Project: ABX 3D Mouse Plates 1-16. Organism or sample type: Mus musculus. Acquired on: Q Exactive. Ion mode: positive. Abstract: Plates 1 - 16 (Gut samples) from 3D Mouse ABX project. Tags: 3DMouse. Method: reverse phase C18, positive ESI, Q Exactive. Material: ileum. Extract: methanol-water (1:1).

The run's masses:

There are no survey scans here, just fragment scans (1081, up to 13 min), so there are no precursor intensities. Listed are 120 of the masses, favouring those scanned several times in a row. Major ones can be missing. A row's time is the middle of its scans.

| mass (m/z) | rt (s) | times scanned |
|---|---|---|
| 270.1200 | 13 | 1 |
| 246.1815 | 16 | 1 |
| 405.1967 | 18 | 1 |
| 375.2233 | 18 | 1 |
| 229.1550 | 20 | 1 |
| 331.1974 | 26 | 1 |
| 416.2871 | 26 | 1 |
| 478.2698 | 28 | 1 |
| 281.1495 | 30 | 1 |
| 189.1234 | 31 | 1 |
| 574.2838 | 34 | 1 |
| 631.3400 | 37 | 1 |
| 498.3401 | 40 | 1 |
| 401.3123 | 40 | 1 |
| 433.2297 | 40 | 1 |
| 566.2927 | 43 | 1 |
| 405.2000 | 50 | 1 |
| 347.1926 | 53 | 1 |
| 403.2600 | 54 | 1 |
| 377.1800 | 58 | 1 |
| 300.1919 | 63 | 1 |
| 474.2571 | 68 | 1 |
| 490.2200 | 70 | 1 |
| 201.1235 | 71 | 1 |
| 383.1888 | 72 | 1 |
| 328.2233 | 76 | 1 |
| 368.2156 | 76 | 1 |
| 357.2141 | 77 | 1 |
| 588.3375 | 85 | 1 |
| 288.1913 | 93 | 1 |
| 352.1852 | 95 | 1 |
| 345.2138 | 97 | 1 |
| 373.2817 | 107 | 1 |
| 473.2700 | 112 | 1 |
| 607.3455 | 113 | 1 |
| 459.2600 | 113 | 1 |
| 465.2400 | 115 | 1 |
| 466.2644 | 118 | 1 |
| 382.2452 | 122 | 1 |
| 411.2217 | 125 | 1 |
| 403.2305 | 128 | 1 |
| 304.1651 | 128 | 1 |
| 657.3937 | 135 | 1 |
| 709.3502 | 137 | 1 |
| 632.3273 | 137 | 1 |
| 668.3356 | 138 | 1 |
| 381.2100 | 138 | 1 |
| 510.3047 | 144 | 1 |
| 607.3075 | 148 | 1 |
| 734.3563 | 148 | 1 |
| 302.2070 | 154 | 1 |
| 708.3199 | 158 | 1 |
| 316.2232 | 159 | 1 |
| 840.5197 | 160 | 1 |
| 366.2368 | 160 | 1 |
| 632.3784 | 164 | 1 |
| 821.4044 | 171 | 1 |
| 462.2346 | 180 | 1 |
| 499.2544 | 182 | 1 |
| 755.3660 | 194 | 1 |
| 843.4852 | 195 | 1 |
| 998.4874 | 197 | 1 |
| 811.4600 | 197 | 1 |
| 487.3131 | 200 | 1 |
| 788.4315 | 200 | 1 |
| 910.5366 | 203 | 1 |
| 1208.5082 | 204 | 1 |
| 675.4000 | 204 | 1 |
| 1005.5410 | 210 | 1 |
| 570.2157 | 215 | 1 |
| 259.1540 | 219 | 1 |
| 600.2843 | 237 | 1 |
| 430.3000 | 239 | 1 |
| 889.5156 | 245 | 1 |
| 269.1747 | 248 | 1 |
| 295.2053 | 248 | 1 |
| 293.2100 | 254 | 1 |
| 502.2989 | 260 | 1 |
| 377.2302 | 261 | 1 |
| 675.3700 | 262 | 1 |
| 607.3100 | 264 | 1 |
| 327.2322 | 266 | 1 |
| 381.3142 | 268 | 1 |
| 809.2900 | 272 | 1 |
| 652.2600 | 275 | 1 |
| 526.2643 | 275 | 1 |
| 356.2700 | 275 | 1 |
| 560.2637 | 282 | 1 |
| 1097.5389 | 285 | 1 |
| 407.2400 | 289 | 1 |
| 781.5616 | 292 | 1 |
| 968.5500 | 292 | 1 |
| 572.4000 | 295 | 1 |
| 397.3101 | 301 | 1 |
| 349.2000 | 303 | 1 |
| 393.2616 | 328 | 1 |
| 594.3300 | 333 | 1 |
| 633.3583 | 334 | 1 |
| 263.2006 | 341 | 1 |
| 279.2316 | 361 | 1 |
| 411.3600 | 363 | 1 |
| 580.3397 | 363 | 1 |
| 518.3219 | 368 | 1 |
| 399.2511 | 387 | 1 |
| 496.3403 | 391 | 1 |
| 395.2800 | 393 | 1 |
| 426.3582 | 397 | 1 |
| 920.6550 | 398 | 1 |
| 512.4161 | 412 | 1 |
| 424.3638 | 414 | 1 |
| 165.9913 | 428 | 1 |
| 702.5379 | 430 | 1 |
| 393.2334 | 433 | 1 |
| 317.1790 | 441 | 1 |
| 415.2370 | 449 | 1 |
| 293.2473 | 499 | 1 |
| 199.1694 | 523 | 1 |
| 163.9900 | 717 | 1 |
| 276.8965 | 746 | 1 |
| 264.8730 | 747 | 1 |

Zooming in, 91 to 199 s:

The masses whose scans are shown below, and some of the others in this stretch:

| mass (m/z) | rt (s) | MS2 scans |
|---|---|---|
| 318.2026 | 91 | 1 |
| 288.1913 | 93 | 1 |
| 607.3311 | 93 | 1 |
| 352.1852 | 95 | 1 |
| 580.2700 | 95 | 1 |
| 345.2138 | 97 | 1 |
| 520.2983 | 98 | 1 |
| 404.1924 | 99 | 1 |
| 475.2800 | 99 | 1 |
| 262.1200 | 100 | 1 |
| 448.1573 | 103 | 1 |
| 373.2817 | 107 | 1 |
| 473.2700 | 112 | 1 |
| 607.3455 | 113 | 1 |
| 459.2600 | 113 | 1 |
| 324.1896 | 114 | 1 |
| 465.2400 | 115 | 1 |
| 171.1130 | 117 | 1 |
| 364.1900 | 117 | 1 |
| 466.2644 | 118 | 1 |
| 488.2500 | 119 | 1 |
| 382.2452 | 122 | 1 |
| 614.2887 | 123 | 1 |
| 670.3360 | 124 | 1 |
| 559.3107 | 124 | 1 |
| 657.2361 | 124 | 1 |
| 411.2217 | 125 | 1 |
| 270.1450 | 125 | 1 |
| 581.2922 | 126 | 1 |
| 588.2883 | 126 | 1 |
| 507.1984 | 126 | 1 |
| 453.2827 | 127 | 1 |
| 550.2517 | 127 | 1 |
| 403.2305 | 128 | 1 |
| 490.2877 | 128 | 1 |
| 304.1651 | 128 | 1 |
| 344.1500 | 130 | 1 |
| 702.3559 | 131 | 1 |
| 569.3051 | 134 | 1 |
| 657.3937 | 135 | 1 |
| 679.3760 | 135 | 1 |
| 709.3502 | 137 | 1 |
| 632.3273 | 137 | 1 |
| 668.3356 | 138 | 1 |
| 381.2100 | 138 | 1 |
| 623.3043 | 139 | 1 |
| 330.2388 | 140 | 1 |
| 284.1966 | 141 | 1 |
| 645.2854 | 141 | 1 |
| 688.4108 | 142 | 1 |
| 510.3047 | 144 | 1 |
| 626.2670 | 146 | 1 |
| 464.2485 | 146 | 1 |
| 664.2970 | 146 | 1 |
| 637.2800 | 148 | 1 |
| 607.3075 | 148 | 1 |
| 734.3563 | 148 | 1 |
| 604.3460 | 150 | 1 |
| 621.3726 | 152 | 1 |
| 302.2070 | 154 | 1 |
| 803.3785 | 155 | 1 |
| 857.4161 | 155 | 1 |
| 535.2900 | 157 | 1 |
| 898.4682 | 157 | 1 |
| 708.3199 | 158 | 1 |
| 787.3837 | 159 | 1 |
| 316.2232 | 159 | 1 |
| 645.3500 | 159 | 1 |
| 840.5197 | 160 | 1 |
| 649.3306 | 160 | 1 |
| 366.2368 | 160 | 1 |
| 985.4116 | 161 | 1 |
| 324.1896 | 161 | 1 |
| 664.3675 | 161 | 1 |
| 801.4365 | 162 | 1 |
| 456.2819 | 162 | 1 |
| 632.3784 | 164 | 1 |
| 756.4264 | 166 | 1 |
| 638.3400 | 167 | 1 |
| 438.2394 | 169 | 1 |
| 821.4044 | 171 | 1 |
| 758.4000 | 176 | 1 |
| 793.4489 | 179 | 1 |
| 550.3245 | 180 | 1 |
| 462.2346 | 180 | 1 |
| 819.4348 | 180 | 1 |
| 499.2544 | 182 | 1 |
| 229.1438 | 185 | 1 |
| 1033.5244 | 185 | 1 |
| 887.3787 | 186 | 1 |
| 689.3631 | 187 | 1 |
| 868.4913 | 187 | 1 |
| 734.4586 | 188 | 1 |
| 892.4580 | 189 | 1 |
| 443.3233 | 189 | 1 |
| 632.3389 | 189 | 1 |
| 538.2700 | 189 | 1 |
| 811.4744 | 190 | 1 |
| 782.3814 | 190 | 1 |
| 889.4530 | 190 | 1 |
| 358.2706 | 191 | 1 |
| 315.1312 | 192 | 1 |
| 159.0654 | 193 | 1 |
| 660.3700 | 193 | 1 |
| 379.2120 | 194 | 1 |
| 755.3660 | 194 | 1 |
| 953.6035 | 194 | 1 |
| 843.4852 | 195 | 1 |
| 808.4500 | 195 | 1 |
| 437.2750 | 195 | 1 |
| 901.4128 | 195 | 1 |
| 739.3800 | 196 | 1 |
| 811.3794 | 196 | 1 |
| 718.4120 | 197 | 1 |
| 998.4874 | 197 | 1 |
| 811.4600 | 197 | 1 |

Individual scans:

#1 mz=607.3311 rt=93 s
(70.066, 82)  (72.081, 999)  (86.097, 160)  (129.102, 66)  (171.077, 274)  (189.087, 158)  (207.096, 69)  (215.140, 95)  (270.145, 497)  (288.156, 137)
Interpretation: The ion is C25H47N6O11+. Estimated probability 0.92.
Peaks: 70.066: C4H8N+; 72.081: C4H10N+; 86.097: C5H12N+; 171.077: C7H11N2O3+; 189.087: C7H13N2O4+; 215.140: C10H19N2O3+; 270.145: C12H20N3O4+; 288.156: C12H22N3O5+

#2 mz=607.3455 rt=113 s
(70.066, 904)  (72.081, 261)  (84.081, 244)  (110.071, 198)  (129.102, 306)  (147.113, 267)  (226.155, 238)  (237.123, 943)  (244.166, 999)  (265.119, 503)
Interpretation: Ion C29H47N6O8+, likely [M+H]+ of C29H46N6O8; structure open. Estimated probability 0.99.
Peaks: 70.066: C4H8N+; 72.081: C4H10N+; 84.081: C5H10N+; 110.071: C5H8N3+; 147.113: C6H15N2O2+; 226.155: C11H20N3O2+; 237.123: C10H15N5O2+•; 244.166: C11H22N3O3+
Possible structures for C29H46N6O8 [M+H]+ (probability): CC(C)C(NC(=O)C(Cc1ccc(O)cc1)NC(=O)C(N)C(C)O)C(=O)N1CCCC1C(=O)NC(CCCCN)C(=O)O (in silico) 0.17; other 0.83

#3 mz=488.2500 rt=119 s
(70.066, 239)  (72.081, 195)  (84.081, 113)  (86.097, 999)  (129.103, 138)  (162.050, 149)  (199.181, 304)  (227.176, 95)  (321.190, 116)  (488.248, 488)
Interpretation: Ion formula probably C24H34N5O6+. This ion alone may not settle the call. Estimated probability 0.62.
Peaks: 70.066: C4H8N+; 72.081: C4H10N+; 84.081: C5H10N+; 86.097: C5H12N+; 199.181: C11H23N2O+; 227.176: C12H23N2O2+; 488.248: C24H34N5O6+ precursor

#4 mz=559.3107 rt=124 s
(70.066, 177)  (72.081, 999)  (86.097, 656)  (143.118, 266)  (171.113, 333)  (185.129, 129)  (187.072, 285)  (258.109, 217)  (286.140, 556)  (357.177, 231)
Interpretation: Ion C24H43N6O9+, likely [M+H]+ of C24H42N6O9; structure open. Estimated probability 0.91.
Peaks: 70.066: C4H8N+; 72.081: C4H10N+; 86.097: C5H12N+; 143.118: C7H15N2O+; 171.113: C8H15N2O2+; 185.129: C9H17N2O2+; 187.072: C7H11N2O4+; 258.109: C10H16N3O5+; 286.140: C12H20N3O5+; 357.177: C15H25N4O6+

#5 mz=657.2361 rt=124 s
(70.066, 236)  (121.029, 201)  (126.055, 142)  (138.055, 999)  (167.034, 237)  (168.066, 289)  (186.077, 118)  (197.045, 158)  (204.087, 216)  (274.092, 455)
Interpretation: Ion C25H41N2O18+, likely [M+H-H2O]+ of C25H42N2O19; structure open. Estimated probability 0.99. Likely class: Organooxygen compounds.
Peaks: 70.066: C4H8N+; 121.029: C7H5O2+; 126.055: C6H8NO2+; 138.055: C7H8NO2+; 167.034: C8H7O4+; 168.066: C8H10NO3+; 186.077: C8H12NO4+; 197.045: C9H9O5+; 204.087: C8H14NO5+; 274.092: C11H16NO7+
Possible structures for C25H42N2O19 [M+H-H2O]+ (probability): Adgggg, CC(=O)NC1C(O)CC(OC2C(O)C(CO)OC(OC3C(O)C(CO)OC(O)C3NC(C)=O)C2O)(C(=O)O)OC1C(O)C(O)CO 0.10; beta-Galp-(1->3)-[beta-Neup5Ac-(2->6)]-GalpNAc, CC(=O)NC1C(O)CC(OCC2OC(O)C(NC(C)=O)C(OC3OC(CO)C(O)C(O)C3O)C2O)(C(=O)O)OC1C(O)C(O)CO 0.09; 3'-SLN, CC(=O)NC1C(O)OC(CO)C(OC2OC(CO)C(O)C(OC3(C(=O)O)CC(O)C(NC(C)=O)C(C(O)C(O)CO)O3)C2O)C1O 0.08; CC(=O)NC1C(O)OC(COC2(C(=O)O)CC(O)C(NC(C)=O)C(C(O)C(O)CO)O2)C(OC2OC(CO)C(O)C(O)C2O)C1O 0.07; other 0.66

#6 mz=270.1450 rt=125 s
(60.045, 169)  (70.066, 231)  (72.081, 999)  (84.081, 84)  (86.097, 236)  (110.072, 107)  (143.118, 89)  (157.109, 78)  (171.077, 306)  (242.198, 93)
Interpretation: Ion C12H20N3O4+, likely [M+H]+ of C12H19N3O4; structure open. Estimated probability 0.78.
Peaks: 60.045: C2H6NO+; 70.066: C4H8N+; 72.081: C4H10N+; 84.081: C5H10N+; 86.097: C5H12N+; 110.072: C5H8N3+; 143.118: C7H15N2O+; 171.077: C7H11N2O3+ (loss of C5H9NO)

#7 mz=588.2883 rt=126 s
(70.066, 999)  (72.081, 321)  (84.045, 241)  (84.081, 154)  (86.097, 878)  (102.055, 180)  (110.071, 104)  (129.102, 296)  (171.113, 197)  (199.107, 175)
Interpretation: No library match. Ranked ion formulas (unconfirmed): C25H42N5O11+, score 0.12. Low-mass fragments fit 171.113 C8H15N2O2+, 110.071 C5H8N3+, 102.055 C4H8NO2+, 86.097 C5H12N+, 84.081 C5H10N+, 84.045 C4H6NO+, 72.081 C4H10N+, 70.066 C4H8N+.

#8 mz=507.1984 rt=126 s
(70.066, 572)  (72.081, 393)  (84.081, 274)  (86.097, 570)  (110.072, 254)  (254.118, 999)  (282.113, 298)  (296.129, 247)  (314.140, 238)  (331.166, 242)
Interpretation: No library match. Ranked ion formulas (unconfirmed): C24H31N2O10+, score 0.17; C25H35N2O5S2+, score 0.14. Neutral losses: C6H8O6 to 331.166. Low-mass fragments fit 110.072 C5H8N3+, 86.097 C5H12N+, 84.081 C5H10N+, 72.081 C4H10N+, 70.066 C4H8N+.

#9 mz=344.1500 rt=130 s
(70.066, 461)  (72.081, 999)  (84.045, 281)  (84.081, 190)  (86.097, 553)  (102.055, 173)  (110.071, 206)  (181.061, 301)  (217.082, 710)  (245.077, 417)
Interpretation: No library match. No confident formula. Low-mass fragments fit 110.071 C5H8N3+, 102.055 C4H8NO2+, 86.097 C5H12N+, 84.081 C5H10N+, 84.045 C4H6NO+, 72.081 C4H10N+, 70.066 C4H8N+.

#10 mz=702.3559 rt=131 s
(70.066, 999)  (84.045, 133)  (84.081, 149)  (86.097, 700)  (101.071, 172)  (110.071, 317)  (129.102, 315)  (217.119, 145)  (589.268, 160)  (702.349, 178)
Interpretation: Ion C30H49N9NaO9+, likely [M+Na]+ of C30H49N9O9; structure open. This ion alone may not settle the call. Estimated probability 0.73.
Peaks: 70.066: C4H8N+; 84.045: C4H6NO+; 84.081: C5H10N+; 86.097: C5H12N+; 101.071: C4H9N2O+; 110.071: C5H8N3+; 702.349: C30H49N9NaO9+ precursor

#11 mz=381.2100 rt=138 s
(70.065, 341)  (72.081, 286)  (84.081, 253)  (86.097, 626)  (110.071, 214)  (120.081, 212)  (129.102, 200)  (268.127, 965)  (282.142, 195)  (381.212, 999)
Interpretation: Ion C16H30N4NaO5+, likely [M+Na]+ of C16H30N4O5; structure open. Estimated probability 0.88.
Peaks: 70.065: C4H8N+; 72.081: C4H10N+; 84.081: C5H10N+; 86.097: C5H12N+; 110.071: C5H8N3+; 120.081: C8H10N+; 268.127: C10H19N3NaO4+; 282.142: C11H21N3NaO4+ (loss of C5H9NO); 381.212: C16H30N4NaO5+ precursor

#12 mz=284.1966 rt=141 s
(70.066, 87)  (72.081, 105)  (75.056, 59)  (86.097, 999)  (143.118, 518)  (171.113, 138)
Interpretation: The ion is C14H26N3O3+. This ion alone may not settle the call. Estimated probability 0.95.
Peaks: 70.066: C4H8N+; 72.081: C4H10N+; 75.056: C2H7N2O+; 86.097: C5H12N+; 143.118: C7H15N2O+; 171.113: C8H15N2O2+

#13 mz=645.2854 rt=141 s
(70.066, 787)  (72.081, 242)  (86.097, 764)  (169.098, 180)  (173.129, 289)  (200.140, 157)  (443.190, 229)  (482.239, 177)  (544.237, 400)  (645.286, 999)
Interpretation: Ion C28H42N6NaO10+, likely [M+Na]+ of C28H42N6O10; structure open. Estimated probability 0.92. Likely class: Polypeptides. This ion alone may not settle the call.
Peaks: 70.066: C4H8N+; 72.081: C4H10N+; 86.097: C5H12N+; 169.098: C8H13N2O2+; 173.129: C8H17N2O2+; 200.140: C9H18N3O2+; 544.237: C24H35N5NaO8+; 645.286: C28H42N6NaO10+ precursor

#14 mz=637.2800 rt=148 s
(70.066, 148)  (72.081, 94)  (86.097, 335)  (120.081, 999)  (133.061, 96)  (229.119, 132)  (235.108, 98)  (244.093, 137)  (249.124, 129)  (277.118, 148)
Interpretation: The ion is C28H41N6O11+. Estimated probability 0.94.
Peaks: 70.066: C4H8N+; 72.081: C4H10N+; 86.097: C5H12N+; 120.081: C8H10N+; 133.061: C4H9N2O3+; 229.119: C10H17N2O4+; 235.108: C12H15N2O3+; 244.093: C9H14N3O5+; 249.124: C13H17N2O3+; 277.118: C14H17N2O4+

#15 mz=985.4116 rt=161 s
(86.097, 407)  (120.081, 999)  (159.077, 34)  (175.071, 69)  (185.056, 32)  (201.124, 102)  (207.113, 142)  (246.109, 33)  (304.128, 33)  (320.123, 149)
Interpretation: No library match. No confident formula. Low-mass fragments fit 120.081 C8H10N+, 86.097 C5H12N+.

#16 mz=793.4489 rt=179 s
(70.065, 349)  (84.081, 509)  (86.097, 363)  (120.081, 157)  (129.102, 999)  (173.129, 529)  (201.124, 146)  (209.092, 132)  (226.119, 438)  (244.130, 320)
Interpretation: The ion is C37H61N8O11+. Estimated probability 0.97.
Peaks: 70.065: C4H8N+; 84.081: C5H10N+; 86.097: C5H12N+; 120.081: C8H10N+; 173.129: C8H17N2O2+; 201.124: C9H17N2O3+; 209.092: C10H13N2O3+; 226.119: C10H16N3O3+; 244.130: C10H18N3O4+

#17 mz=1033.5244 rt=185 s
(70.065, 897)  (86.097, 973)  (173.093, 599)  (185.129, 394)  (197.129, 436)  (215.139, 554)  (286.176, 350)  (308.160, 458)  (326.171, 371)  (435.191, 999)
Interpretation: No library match. No confident formula. Low-mass fragments fit 173.093 C7H13N2O3+, 86.097 C5H12N+, 70.065 C4H8N+.

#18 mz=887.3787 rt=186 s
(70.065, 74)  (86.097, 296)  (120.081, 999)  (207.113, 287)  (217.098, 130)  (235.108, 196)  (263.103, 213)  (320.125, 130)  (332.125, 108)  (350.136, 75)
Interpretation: Ion formula probably C40H55N8O15+. Estimated probability 0.89.
Peaks: 70.065: C4H8N+; 86.097: C5H12N+; 120.081: C8H10N+; 207.113: C11H15N2O2+; 217.098: C12H13N2O2+; 235.108: C12H15N2O3+; 263.103: C13H15N2O4+; 332.125: C16H18N3O5+

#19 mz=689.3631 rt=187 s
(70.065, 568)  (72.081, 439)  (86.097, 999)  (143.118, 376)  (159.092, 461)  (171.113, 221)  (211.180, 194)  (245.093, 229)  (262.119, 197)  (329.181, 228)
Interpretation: Ion formula probably C32H49N8O9+. Estimated probability 0.59.
Peaks: 70.065: C4H8N+; 72.081: C4H10N+; 86.097: C5H12N+; 143.118: C7H15N2O+; 159.092: C10H11N2+; 171.113: C8H15N2O2+; 245.093: C13H13N2O3+; 262.119: C13H16N3O3+

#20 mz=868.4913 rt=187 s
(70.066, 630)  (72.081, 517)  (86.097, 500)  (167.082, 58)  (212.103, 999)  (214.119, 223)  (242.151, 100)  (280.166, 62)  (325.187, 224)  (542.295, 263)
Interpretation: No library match. No confident formula. Low-mass fragments fit 167.082 C8H11N2O2+, 86.097 C5H12N+, 72.081 C4H10N+, 70.066 C4H8N+.

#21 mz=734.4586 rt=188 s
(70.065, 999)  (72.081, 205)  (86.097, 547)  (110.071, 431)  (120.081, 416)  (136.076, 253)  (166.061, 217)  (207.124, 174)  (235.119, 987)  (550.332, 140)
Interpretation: Ion C35H60N9O8+, likely [M+H]+ of C35H59N9O8; structure open. A better scan would help confirm this. Estimated probability 0.72.
Peaks: 70.065: C4H8N+; 72.081: C4H10N+; 86.097: C5H12N+; 110.071: C5H8N3+; 120.081: C8H10N+; 136.076: C8H10NO+; 166.061: C7H8N3O2+; 235.119: C11H15N4O2+; 550.332: C21H44N9O8+

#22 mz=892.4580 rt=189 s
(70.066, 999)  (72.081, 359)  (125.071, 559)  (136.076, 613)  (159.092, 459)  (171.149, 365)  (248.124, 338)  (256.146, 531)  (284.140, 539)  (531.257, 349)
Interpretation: Likely CC(C)C(N)C(=O)NC(C(=O)NC(Cc1ccc(O)cc1)C(=O)N1CCCC1C(=O)NC(Cc1c[nH]c2ccccc12)C(=O)NC(C(=O)NC(CCC(N)=O)C(=O)O)C(C)O)C(C)C or a close isomer (C44H61N9O11, [M+H]+). Estimated probability 0.77. Likely class: Polypeptides.
Peaks: 70.066: C4H8N+; 72.081: C4H10N+; 125.071: C6H9N2O+; 136.076: C8H10NO+; 159.092: C10H11N2+; 171.149: C9H19N2O+; 248.124: C9H18N3O5+; 284.140: C16H18N3O2+

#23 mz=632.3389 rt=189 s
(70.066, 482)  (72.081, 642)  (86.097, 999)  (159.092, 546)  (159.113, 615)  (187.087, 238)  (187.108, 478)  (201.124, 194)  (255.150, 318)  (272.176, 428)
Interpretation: Tentatively CCC(C)C(NC(=O)C(CC(C)C)NC(=O)C(Cc1c[nH]c2ccccc12)NC(=O)C(N)CO)C(=O)NC(CC(N)=O)C(=O)O or a related isomer (C30H45N7O8, [M+H]+). Estimated probability 0.51.
Peaks: 70.066: C4H8N+; 72.081: C4H10N+; 86.097: C5H12N+; 159.092: C10H11N2+; 159.113: C7H15N2O2+; 187.087: C11H11N2O+; 187.108: C8H15N2O3+; 201.124: C9H17N2O3+; 255.150: C16H19N2O+; 272.176: C16H22N3O+

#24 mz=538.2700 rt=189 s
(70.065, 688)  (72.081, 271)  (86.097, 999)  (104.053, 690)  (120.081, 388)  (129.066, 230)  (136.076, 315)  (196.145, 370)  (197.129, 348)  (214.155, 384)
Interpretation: Ion C25H40N5O6S+, likely [M+H]+ of C25H39N5O6S; structure open. Estimated probability 0.98. Likely class: Polypeptides.
Peaks: 70.065: C4H8N+; 72.081: C4H10N+; 86.097: C5H12N+; 104.053: C4H10NS+; 120.081: C8H10N+; 129.066: C5H9N2O2+; 136.076: C8H10NO+; 196.145: C10H18N3O+; 197.129: C10H17N2O2+; 214.155: C10H20N3O2+
Possible structures for C25H39N5O6S [M+H]+ (probability): CCC(C)C(NC(=O)C(N)CCC(N)=O)C(=O)NC(CCSC)C(=O)NC(Cc1ccccc1)C(=O)O (in silico) 0.11; other 0.89

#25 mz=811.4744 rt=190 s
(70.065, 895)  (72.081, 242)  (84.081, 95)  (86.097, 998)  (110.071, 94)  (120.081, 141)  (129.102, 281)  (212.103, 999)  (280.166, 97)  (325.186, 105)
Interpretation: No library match. No confident formula. Low-mass fragments fit 120.081 C8H10N+, 110.071 C5H8N3+, 86.097 C5H12N+, 84.081 C5H10N+, 72.081 C4H10N+, 70.065 C4H8N+.

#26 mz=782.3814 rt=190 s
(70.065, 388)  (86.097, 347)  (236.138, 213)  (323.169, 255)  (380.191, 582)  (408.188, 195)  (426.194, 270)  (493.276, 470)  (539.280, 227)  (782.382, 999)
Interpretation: Ion formula probably C35H53N9NaO10+. Estimated probability 0.65.
Peaks: 70.065: C4H8N+; 86.097: C5H12N+; 782.382: C35H53N9NaO10+ precursor

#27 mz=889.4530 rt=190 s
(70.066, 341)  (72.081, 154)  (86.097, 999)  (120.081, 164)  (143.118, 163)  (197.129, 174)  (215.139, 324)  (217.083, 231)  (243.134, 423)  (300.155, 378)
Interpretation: Ion formula probably C38H65N8O16+. Estimated probability 0.71.
Peaks: 70.066: C4H8N+; 72.081: C4H10N+; 86.097: C5H12N+; 120.081: C8H10N+; 143.118: C7H15N2O+; 197.129: C10H17N2O2+; 215.139: C10H19N2O3+; 243.134: C11H19N2O4+

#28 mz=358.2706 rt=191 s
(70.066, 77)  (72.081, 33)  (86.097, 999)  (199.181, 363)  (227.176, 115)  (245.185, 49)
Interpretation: Ion C18H36N3O4+, likely [M+H]+ of C18H35N3O4; structure open. Estimated probability 0.99.
Peaks: 70.066: C4H8N+; 86.097: C5H12N+; 199.181: C11H23N2O+; 227.176: C12H23N2O2+
Possible structures for C18H35N3O4 [M+H]+ (probability): Leu-leu-leu, CC(C)CC(N)C(=O)NC(CC(C)C)C(=O)NC(CC(C)C)C(=O)O 0.15; Ile-Ile-Ile, CCC(C)C(N)C(=O)NC(C(=O)NC(C(=O)O)C(C)CC)C(C)CC 0.04; other 0.81

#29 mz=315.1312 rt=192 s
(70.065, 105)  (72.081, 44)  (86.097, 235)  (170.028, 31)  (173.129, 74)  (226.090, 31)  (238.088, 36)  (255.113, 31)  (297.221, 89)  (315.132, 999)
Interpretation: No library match. No confident formula. Low-mass fragments fit 173.129 C8H17N2O2+, 86.097 C5H12N+, 72.081 C4H10N+, 70.065 C4H8N+.

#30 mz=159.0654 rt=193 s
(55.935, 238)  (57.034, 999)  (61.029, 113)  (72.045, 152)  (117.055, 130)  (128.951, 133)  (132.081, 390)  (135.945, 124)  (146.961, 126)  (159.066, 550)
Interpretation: The ion is C7H11O4+. A better scan would help confirm this. Estimated probability 0.93.
Peaks: 57.034: C3H5O+; 61.029: C2H5O2+ (loss of C5H6O2); 117.055: C5H9O3+ (loss of C2H2O); 159.066: C7H11O4+ precursor
Possible structures (probability): Glyceryl diacetate, CC(=O)OCC(CO)OC(C)=O as [M+H-H2O]+ 0.15; (3-acetyloxy-2-hydroxypropyl) acetate, CC(=O)OCC(O)COC(C)=O as [M+H-H2O]+ 0.09; 2-acetyloxyprop-1-enyl acetate, CC(=O)OC=C(C)OC(C)=O as [M+H]+ 0.05; [(E)-3-acetyloxyprop-2-enyl] acetate, CC(=O)OC=CCOC(C)=O as [M+H]+ 0.04; other 0.67

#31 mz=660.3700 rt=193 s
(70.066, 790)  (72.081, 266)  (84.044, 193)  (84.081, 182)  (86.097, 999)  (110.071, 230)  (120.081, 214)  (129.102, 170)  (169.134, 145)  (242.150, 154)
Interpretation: Ion C32H50N7O8+, likely [M+H]+ of C32H49N7O8; structure open. Estimated probability 0.87. Likely class: Polypeptides.
Peaks: 70.066: C4H8N+; 72.081: C4H10N+; 84.044: C4H6NO+; 84.081: C5H10N+; 86.097: C5H12N+; 110.071: C5H8N3+; 120.081: C8H10N+; 169.134: C9H17N2O+; 242.150: C11H20N3O3+
Possible structures for C32H49N7O8 [M+H]+ (probability): CC(C)CC(N)C(=O)NC(CCC(N)=O)C(=O)NC(Cc1ccccc1)C(=O)N1CCCC1C(=O)NC(C(=O)NCC(=O)O)C(C)C (in silico) 0.15; other 0.85

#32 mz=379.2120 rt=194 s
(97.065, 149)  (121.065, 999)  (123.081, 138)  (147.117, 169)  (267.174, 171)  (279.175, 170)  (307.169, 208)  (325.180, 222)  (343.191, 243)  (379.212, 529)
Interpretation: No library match. No confident formula. Neutral losses: 2 H2O to 343.191, 3 H2O to 325.180. Low-mass fragments fit 147.117 C11H15+, 123.081 C8H11O+, 121.065 C8H9O+, 97.065 C6H9O+.

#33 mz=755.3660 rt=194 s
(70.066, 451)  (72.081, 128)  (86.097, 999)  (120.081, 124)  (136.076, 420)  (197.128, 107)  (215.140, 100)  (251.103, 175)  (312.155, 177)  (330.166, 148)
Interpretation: Ion C34H55N6O11S+, likely [M+H]+ of C34H54N6O11S; structure open. Estimated probability 0.85.
Peaks: 70.066: C4H8N+; 72.081: C4H10N+; 86.097: C5H12N+; 120.081: C8H10N+; 136.076: C8H10NO+; 197.128: C8H15N5O+•; 215.140: C10H19N2O3+; 312.155: C14H22N3O5+; 330.166: C14H24N3O6+

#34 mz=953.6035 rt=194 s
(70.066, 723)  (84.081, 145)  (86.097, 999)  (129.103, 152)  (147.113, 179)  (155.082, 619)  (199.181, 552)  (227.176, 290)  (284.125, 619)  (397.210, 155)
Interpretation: Ion C45H81N10O12+, likely [M+H]+ of C45H80N10O12; structure open. Estimated probability 0.88.
Peaks: 70.066: C4H8N+; 84.081: C5H10N+; 86.097: C5H12N+; 147.113: C6H15N2O2+; 155.082: C7H11N2O2+; 199.181: C11H23N2O+; 227.176: C12H23N2O2+

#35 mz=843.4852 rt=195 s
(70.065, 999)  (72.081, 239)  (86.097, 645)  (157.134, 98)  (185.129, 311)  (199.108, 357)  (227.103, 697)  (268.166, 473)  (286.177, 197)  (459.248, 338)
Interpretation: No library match. No confident formula. Low-mass fragments fit 157.134 C8H17N2O+, 86.097 C5H12N+, 72.081 C4H10N+, 70.065 C4H8N+.

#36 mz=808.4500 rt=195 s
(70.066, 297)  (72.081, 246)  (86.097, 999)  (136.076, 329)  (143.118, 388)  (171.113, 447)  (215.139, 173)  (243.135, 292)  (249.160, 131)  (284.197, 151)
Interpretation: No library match. No confident formula. Low-mass fragments fit 171.113 C8H15N2O2+, 143.118 C7H15N2O+, 136.076 C8H10NO+, 86.097 C5H12N+, 72.081 C4H10N+, 70.066 C4H8N+.

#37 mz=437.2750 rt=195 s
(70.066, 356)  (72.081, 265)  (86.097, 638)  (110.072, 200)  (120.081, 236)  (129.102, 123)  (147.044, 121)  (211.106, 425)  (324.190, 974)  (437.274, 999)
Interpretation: Ion C20H38N4NaO5+, likely [M+Na]+ of C20H38N4O5; structure open. Estimated probability 0.80.
Peaks: 70.066: C4H8N+; 72.081: C4H10N+; 86.097: C5H12N+; 110.072: C5H8N3+; 120.081: C8H10N+; 147.044: C9H7O2+; 211.106: C8H16N2NaO3+; 324.190: C14H27N3NaO4+; 437.274: C20H38N4NaO5+ precursor

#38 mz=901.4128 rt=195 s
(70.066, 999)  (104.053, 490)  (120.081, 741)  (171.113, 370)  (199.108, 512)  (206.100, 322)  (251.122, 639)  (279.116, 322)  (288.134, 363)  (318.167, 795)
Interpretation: Ion formula probably C42H61N8O12S+. Estimated probability 0.69.
Peaks: 70.066: C4H8N+; 104.053: C4H10NS+; 120.081: C8H10N+; 171.113: C8H15N2O2+
Possible structures for C42H60N8O12S [M+H]+ (probability): CSCCC(N)C(=O)NC(Cc1ccccc1)C(=O)NC(C)C(=O)NC(CO)C(=O)NC(Cc1ccccc1)C(=O)N1CCCC1C(=O)NC(C(=O)NC(C(=O)O)C(C)O)C(C)O (in silico) 0.12; other 0.88

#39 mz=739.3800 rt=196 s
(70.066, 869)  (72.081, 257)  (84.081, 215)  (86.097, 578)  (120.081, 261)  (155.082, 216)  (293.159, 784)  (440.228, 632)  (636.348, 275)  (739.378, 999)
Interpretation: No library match. No confident formula. Low-mass fragments fit 155.082 C7H11N2O2+, 120.081 C8H10N+, 86.097 C5H12N+, 84.081 C5H10N+, 72.081 C4H10N+, 70.066 C4H8N+.

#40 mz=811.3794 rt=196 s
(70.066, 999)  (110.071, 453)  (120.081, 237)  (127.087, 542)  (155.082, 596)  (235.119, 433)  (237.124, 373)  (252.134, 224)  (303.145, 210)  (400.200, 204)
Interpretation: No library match. No confident formula. Low-mass fragments fit 155.082 C7H11N2O2+, 127.087 C6H11N2O+, 120.081 C8H10N+, 110.071 C5H8N3+, 70.066 C4H8N+.

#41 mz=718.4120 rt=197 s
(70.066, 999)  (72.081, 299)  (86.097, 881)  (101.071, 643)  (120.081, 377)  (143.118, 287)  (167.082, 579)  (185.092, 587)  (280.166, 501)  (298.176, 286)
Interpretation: Ion C35H56N7O9+, likely [M+H]+ of C35H55N7O9; structure open. Estimated probability 0.73.
Peaks: 70.066: C4H8N+; 72.081: C4H10N+; 86.097: C5H12N+; 101.071: C4H9N2O+; 120.081: C8H10N+; 143.118: C7H15N2O+; 167.082: C8H11N2O2+; 185.092: C8H13N2O3+; 280.166: C14H22N3O3+; 298.176: C14H24N3O4+

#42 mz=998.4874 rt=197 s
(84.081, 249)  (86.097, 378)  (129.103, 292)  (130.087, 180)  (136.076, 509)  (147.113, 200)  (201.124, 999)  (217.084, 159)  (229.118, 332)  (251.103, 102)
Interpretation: Ion C44H72N9O15S+, likely [M+H]+ of C44H71N9O15S; structure open. Estimated probability 0.83. Likely class: Polypeptides.
Peaks: 84.081: C5H10N+; 86.097: C5H12N+; 130.087: C6H12NO2+; 136.076: C8H10NO+; 147.113: C6H15N2O2+; 201.124: C9H17N2O3+; 229.118: C10H17N2O4+
Possible structures for C44H71N9O15S [M+H]+ (probability): CSCCC(NC(=O)C(CC(C)C)NC(=O)C(Cc1ccc(O)cc1)NC(=O)C(CC(=O)O)NC(=O)C(NC(=O)C(CC(C)C)NC(=O)C(N)CC(=O)O)C(C)O)C(=O)NC(CCCCN)C(=O)O (in silico) 0.10; other 0.90

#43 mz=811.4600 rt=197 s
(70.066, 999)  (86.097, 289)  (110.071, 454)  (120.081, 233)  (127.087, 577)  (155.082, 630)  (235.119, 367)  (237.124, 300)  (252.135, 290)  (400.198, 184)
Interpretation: Ion formula probably C42H63N6O10+. Estimated probability 0.52.
Peaks: 70.066: C4H8N+; 86.097: C5H12N+; 110.071: C5H8N3+; 120.081: C8H10N+; 127.087: C6H11N2O+; 155.082: C7H11N2O2+; 235.119: C11H15N4O2+; 237.124: C12H17N2O3+; 252.135: C12H18N3O3+
Possible structures for C42H59N5O10 [M+NH4]+ (probability): CC(C)CC(NC(=O)C(CCC(=O)OCc1ccccc1)NC(=O)C(NC(=O)OC(C)(C)C)C(C)C)C(=O)NC(Cc1ccccc1)C(=O)N1CCCC1C(=O)O 0.16; other 0.84

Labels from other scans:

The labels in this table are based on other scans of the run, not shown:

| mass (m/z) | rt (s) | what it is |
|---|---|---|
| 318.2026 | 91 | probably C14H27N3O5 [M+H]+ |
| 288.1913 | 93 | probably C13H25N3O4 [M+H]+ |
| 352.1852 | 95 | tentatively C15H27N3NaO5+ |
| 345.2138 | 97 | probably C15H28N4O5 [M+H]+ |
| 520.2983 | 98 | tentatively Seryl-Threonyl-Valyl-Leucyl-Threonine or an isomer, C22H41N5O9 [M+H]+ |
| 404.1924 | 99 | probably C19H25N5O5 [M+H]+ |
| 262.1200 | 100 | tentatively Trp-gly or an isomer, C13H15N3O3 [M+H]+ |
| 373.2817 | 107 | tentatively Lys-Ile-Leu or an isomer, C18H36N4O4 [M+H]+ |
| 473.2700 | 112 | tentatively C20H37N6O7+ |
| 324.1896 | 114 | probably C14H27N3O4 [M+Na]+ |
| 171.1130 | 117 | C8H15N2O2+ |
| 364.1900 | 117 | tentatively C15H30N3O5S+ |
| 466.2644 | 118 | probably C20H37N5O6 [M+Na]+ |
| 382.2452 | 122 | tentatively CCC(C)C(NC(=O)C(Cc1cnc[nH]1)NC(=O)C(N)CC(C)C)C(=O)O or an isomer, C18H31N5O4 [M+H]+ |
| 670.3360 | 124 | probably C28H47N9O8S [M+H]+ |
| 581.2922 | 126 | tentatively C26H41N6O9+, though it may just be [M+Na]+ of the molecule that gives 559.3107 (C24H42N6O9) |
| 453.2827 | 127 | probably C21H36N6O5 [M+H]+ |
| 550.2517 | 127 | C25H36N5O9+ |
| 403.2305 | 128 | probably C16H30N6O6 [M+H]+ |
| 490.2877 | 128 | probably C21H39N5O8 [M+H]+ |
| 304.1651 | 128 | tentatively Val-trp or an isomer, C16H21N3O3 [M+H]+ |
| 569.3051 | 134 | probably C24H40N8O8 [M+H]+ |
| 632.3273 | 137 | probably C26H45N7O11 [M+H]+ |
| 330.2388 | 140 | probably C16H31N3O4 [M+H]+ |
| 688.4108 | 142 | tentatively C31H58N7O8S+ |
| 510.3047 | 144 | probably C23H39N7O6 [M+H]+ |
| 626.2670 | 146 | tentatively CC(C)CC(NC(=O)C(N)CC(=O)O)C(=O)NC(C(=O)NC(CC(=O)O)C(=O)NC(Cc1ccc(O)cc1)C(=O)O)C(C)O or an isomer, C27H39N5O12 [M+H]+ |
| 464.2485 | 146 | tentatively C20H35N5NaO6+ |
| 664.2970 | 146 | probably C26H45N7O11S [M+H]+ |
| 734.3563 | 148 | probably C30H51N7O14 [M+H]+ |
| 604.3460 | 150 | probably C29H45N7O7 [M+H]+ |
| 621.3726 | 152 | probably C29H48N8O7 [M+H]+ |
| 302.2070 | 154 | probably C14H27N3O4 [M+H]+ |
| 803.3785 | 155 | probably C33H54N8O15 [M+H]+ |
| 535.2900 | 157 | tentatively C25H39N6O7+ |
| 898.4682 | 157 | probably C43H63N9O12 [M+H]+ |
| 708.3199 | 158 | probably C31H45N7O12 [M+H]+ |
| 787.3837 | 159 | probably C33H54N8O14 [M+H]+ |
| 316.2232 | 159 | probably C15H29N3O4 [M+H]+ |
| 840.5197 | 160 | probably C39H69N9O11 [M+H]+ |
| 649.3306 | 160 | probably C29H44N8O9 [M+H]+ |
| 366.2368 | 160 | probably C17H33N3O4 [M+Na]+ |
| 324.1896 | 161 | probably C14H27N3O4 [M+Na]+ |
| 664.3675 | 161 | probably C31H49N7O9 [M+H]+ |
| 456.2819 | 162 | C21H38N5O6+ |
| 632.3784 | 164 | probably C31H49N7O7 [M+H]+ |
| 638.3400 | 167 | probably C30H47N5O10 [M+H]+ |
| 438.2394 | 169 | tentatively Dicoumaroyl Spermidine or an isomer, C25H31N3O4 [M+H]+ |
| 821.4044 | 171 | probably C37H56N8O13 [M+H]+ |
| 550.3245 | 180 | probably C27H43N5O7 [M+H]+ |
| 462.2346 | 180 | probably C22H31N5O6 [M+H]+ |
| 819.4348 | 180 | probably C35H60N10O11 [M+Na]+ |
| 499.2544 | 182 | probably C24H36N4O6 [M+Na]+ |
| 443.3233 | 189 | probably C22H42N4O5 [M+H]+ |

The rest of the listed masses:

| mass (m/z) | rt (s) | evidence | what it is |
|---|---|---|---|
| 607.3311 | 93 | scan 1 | C25H47N6O11+ |
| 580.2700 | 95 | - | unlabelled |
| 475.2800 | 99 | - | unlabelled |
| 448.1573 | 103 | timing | probably [M+2Na-H]+ of the molecule that gives 404.1924 (C19H25N5O5) |
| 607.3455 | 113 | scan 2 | probably C29H46N6O8 [M+H]+ |
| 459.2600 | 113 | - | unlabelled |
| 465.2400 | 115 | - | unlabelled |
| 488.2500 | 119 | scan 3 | tentatively C24H34N5O6+ |
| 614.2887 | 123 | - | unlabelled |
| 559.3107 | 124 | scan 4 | probably C24H42N6O9 [M+H]+ |
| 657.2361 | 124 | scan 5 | probably C25H42N2O19 [M+H-H2O]+ |
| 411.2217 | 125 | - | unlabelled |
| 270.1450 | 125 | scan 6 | probably C12H19N3O4 [M+H]+ |
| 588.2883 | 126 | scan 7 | unlabelled |
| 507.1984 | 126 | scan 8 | unlabelled |
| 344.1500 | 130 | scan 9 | unlabelled |
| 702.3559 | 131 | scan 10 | probably C30H49N9O9 [M+Na]+ |
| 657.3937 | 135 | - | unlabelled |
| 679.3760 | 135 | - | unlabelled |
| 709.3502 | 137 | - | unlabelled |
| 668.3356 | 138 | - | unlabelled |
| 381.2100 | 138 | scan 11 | probably C16H30N4O5 [M+Na]+ |
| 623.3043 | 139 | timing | probably [M+H]+ of the molecule that gives 645.2854 (C28H42N6O10) |
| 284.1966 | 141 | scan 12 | probably C14H26N3O3+ |
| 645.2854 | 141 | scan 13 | probably C28H42N6O10 [M+Na]+ |
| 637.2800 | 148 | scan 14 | C28H41N6O11+ |
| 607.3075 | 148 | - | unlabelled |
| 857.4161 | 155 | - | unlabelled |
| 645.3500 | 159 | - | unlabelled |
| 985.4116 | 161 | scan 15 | unlabelled |
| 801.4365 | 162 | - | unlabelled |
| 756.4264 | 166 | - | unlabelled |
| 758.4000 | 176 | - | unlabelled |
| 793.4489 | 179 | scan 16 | C37H61N8O11+ |
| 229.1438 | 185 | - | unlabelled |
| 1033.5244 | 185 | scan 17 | unlabelled |
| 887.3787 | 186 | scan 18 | tentatively C40H55N8O15+ |
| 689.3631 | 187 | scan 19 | tentatively C32H49N8O9+ |
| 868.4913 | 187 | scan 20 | unlabelled |
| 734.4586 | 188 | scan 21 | probably C35H59N9O8 [M+H]+ |
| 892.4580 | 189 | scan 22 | likely CC(C)C(N)C(=O)NC(C(=O)NC(Cc1ccc(O)cc1)C(=O)N1CCCC1C(=O)NC(Cc1c[nH]c2ccccc12)C(=O)NC(C(=O)NC(CCC(N)=O)C(=O)O)C(C)O)C(C)C or an isomer, C44H61N9O11 [M+H]+ |
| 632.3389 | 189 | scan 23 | tentatively CCC(C)C(NC(=O)C(CC(C)C)NC(=O)C(Cc1c[nH]c2ccccc12)NC(=O)C(N)CO)C(=O)NC(CC(N)=O)C(=O)O or an isomer, C30H45N7O8 [M+H]+ |
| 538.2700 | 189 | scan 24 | probably C25H39N5O6S [M+H]+ |
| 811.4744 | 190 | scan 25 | unlabelled |
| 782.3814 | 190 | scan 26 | tentatively C35H53N9NaO10+ |
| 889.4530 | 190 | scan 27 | tentatively C38H65N8O16+ |
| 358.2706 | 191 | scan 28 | probably C18H35N3O4 [M+H]+ |
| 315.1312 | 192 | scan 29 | unlabelled |
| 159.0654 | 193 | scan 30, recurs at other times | probably C7H11O4+ (perhaps background, or a peak's tail) |
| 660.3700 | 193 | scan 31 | probably C32H49N7O8 [M+H]+ |
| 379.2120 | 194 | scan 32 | unlabelled |
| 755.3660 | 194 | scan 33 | probably C34H54N6O11S [M+H]+ |
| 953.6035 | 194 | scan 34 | probably C45H80N10O12 [M+H]+ |
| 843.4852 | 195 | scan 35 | unlabelled |
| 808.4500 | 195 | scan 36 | unlabelled |
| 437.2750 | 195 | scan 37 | probably C20H38N4O5 [M+Na]+ |
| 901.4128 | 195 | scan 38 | tentatively C42H61N8O12S+ |
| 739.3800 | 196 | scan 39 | unlabelled |
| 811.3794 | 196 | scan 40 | unlabelled |
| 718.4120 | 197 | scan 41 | probably C35H55N7O9 [M+H]+ |
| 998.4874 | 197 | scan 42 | probably C44H71N9O15S [M+H]+ |
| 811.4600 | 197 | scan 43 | tentatively C42H63N6O10+ |

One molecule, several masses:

- At 99 s, 2 masses probably come from one molecule, C19H25N5O5: 404.1924 [M+H]+ and 448.1573 [M+2Na-H]+.
- At 141 s, 2 masses probably come from one molecule, C28H42N6O10: 645.2854 [M+Na]+ and 623.3043 [M+H]+.